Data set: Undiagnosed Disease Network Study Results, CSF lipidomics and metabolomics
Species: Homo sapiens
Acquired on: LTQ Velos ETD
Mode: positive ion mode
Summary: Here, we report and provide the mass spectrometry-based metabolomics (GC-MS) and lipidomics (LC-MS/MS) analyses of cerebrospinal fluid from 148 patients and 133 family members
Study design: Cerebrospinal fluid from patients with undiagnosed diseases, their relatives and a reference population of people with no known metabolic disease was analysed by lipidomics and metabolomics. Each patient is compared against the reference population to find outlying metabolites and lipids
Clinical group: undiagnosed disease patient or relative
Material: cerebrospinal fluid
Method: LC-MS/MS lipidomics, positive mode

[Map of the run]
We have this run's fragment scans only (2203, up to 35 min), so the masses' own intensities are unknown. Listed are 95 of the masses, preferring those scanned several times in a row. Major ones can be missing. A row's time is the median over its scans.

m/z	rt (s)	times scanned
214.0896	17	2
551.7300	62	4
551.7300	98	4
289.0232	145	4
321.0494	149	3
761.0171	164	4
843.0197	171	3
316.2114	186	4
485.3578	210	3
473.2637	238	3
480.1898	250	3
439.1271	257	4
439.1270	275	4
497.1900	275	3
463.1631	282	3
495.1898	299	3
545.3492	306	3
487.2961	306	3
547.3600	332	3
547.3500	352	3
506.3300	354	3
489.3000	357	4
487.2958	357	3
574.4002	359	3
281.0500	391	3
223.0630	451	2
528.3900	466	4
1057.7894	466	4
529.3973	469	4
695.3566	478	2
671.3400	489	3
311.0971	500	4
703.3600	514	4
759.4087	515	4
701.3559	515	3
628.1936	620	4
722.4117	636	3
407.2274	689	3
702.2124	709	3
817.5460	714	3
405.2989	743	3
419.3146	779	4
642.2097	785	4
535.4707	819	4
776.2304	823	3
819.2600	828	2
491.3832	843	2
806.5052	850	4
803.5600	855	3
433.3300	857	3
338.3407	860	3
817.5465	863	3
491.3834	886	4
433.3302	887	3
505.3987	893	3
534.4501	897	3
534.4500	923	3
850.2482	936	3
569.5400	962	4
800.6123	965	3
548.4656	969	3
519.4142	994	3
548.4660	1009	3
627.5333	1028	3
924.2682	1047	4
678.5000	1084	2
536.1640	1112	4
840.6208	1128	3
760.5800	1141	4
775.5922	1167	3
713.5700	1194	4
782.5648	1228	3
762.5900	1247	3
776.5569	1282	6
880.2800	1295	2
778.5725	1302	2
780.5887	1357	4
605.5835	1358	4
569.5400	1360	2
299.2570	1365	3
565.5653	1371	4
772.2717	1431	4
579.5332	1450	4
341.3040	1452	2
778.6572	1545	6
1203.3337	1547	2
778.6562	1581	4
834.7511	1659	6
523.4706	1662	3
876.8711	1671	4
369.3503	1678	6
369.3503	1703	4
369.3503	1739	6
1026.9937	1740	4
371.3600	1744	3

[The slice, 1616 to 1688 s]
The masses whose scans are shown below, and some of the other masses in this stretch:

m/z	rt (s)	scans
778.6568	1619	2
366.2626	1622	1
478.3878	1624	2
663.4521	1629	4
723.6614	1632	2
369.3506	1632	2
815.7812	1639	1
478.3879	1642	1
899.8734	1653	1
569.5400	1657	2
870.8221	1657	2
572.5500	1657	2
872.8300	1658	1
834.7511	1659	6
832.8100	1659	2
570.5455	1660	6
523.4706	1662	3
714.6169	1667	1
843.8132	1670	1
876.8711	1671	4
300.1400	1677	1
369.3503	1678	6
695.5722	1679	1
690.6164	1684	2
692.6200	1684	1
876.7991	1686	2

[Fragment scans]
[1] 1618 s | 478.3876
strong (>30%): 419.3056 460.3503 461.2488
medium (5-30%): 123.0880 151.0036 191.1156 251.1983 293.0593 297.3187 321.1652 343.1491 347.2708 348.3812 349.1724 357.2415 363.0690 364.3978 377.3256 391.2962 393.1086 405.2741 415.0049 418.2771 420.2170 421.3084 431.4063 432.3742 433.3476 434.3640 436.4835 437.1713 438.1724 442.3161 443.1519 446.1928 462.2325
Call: Tentative composition C29H52NO4+.

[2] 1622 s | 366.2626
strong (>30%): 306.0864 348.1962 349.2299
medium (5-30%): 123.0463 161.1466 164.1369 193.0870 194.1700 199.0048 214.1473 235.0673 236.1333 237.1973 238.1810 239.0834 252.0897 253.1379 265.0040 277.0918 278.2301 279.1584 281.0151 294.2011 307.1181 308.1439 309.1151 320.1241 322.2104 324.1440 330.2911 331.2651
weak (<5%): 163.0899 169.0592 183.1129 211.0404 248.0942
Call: Tentative composition C21H36NO4+. Much of the strong signal is not assigned to this ion.

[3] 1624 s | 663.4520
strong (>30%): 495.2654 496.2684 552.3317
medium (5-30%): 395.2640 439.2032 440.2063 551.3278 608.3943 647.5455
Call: [M+H]+ of C42H63O4P, probably Tris(2,4-di-tert-butylphenyl)phosphate, CC(C)(C)c1ccc(OP(=O)(Oc2ccc(C(C)(C)C)cc2C(C)(C)C)Oc2ccc(C(C)(C)C)cc2C(C)(C)C)c(C(C)(C)C)c1.

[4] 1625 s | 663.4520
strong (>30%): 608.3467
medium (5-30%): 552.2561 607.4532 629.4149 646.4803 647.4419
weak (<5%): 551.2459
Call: Composition C42H64O4P+; not identified further. This scan alone may not settle the call. Much of the strong signal is not assigned to this ion.

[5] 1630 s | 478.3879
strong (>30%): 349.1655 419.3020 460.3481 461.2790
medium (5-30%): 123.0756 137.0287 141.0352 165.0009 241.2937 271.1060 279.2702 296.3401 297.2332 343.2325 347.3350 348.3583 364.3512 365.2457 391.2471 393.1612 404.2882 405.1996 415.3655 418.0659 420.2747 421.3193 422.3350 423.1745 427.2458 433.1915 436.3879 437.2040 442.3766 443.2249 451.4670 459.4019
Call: Tentative composition C29H52NO4+. This scan alone may not settle the call. Much of the strong signal is not assigned to this ion.

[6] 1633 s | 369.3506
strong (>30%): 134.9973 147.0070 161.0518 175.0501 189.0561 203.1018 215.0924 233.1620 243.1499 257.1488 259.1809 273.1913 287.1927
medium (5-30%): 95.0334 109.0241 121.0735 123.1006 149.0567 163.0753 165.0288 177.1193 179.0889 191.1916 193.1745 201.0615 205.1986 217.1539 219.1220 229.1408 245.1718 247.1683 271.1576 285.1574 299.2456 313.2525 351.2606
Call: Composition C27H45+; not identified further. This scan alone may not settle the call. Much of the strong signal is not assigned to this ion.

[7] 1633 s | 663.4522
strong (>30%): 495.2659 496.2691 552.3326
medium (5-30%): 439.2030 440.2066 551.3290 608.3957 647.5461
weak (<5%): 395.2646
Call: [M+H]+ of C42H63O4P, probably Tris(2,4-di-tert-butylphenyl)phosphate, CC(C)(C)c1ccc(OP(=O)(Oc2ccc(C(C)(C)C)cc2C(C)(C)C)Oc2ccc(C(C)(C)C)cc2C(C)(C)C)c(C(C)(C)C)c1.

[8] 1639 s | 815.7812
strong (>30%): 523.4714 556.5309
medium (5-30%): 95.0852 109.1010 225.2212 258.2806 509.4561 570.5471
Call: Fragments with one fitting formula: 109.1010 C8H13+, 95.0852 C7H11+.

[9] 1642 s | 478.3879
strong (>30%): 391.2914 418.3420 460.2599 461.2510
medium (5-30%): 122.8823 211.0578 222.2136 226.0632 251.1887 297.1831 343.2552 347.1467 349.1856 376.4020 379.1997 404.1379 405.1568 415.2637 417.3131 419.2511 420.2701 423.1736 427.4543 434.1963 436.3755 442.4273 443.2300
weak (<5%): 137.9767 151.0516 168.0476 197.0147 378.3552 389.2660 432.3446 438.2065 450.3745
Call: Tentative composition C29H52NO4+. Much of the strong signal is not assigned to this ion.

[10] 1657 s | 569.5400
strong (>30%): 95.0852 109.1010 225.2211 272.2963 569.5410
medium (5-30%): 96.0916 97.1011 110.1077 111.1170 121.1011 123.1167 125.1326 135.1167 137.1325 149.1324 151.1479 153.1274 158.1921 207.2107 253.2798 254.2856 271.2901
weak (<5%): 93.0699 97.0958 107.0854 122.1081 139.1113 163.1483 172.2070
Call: Fragments with one fitting formula: 163.1483 C12H19+, 153.1274 C10H17O+, 151.1479 C11H19+, 149.1324 C11H17+, 139.1113 C9H15O+, 137.1325 C10H17+, 135.1167 C10H15+, 125.1326 C9H17+, 123.1167 C9H15+, 121.1011 C9H13+, 111.1170 C8H15+, 109.1010 C8H13+, 107.0854 C8H11+, 97.1011 C7H13+, 95.0852 C7H11+, 93.0699 C7H9+.

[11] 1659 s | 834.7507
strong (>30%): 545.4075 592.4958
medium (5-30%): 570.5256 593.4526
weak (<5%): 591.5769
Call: Tentative composition C52H100NO6+. This scan alone may not settle the call.

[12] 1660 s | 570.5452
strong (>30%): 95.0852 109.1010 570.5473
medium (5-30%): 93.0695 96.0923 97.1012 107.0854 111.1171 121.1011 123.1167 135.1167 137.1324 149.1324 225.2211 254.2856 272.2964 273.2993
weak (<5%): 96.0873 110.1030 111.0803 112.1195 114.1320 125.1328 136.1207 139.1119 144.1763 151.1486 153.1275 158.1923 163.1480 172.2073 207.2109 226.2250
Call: Candidate ion formulas, none certain: C35H72NO4+, score 0.51. If C35H72NO4+: assigned product ions: 225.2211 C15H29O+, 207.2109 C15H27+, 163.1480 C12H19+, 153.1275 C10H17O+, 151.1486 C11H19+, 149.1324 C11H17+, 139.1119 C9H15O+, 137.1324 C10H17+, 135.1167 C10H15+, 125.1328 C9H17+, 123.1167 C9H15+, 121.1011 C9H13+, 111.1171 C8H15+, 111.0803 C7H11O+, 109.1010 C8H13+, 107.0854 C8H11+, 97.1012 C7H13+, 95.0852 C7H11+, 93.0695 C7H9+.

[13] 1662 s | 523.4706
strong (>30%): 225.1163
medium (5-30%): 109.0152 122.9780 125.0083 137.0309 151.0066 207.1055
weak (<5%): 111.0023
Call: Composition C33H63O4+; not identified further. This scan alone may not settle the call.

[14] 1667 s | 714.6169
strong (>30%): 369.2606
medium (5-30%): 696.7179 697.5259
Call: Tentative composition C49H80NO2+. This scan alone may not settle the call.

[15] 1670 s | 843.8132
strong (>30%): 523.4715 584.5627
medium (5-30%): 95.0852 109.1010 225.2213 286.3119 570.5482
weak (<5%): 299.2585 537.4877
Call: Fragments with one fitting formula: 109.1010 C8H13+, 95.0852 C7H11+.

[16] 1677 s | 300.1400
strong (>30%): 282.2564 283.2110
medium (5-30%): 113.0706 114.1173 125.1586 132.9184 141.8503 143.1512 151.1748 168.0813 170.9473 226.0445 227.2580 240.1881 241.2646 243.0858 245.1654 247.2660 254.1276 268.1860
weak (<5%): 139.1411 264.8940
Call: Fragments with one fitting formula: 168.0813 C12H10N+.

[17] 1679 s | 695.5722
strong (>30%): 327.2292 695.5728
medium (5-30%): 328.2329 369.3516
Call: Probably CE 20:4, C47H76O2, as [M+Na]+.
Peaks: 695.5728 C47H76NaO2+ precursor; 369.3516 C27H45+; 327.2292 C20H32NaO2+

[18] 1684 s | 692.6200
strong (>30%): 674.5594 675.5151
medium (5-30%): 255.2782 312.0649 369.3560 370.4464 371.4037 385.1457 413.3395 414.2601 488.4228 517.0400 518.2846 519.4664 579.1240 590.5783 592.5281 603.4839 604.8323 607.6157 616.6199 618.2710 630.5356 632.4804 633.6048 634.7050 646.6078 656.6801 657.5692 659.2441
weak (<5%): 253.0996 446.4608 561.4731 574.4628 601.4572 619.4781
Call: Tentative composition C43H82NO5+. This scan alone may not settle the call. Much of the strong signal is not assigned to this ion.

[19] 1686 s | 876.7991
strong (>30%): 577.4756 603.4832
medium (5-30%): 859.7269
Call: Composition C55H106NO6+; not identified further. This scan alone may not settle the call.

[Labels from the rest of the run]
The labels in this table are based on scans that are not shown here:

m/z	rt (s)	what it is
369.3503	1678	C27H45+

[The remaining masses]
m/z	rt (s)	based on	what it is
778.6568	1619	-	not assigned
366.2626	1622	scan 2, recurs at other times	tentatively C21H36NO4+ (the spectrum may be mixed) (perhaps background, or a peak's tail)
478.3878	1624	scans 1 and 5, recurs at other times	tentatively C29H52NO4+ (perhaps background, or a peak's tail)
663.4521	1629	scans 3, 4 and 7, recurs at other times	likely Tris(2,4-di-tert-butylphenyl)phosphate, C42H63O4P [M+H]+, usually a lab contaminant (perhaps background, or a peak's tail)
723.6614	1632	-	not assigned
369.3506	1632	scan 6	probably C27H45+ (the spectrum may be mixed)
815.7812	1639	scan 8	not assigned
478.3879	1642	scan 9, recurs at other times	tentatively C29H52NO4+ (the spectrum may be mixed) (perhaps background, or a peak's tail)
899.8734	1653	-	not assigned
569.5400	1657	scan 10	not assigned
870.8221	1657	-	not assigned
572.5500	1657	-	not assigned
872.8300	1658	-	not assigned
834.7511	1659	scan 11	tentatively C52H100NO6+
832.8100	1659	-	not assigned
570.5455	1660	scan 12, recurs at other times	not assigned (perhaps background, or a peak's tail)
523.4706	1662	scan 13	probably C33H63O4+
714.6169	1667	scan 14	tentatively C49H80NO2+
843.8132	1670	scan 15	not assigned
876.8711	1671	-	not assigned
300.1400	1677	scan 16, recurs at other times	not assigned (perhaps background, or a peak's tail)
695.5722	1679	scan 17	likely CE 20:4, C47H76O2 [M+Na]+
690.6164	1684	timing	probably [M+NH4]+ of the molecule that gives 695.5722 (likely CE 20:4)
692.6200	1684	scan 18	tentatively C43H82NO5+ (the spectrum may be mixed)
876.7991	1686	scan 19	probably C55H106NO6+

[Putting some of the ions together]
- At 1679 s, 2 masses probably come from one molecule, likely CE 20:4 (C47H76O2): 695.5722 [M+Na]+ and 690.6164 [M+NH4]+.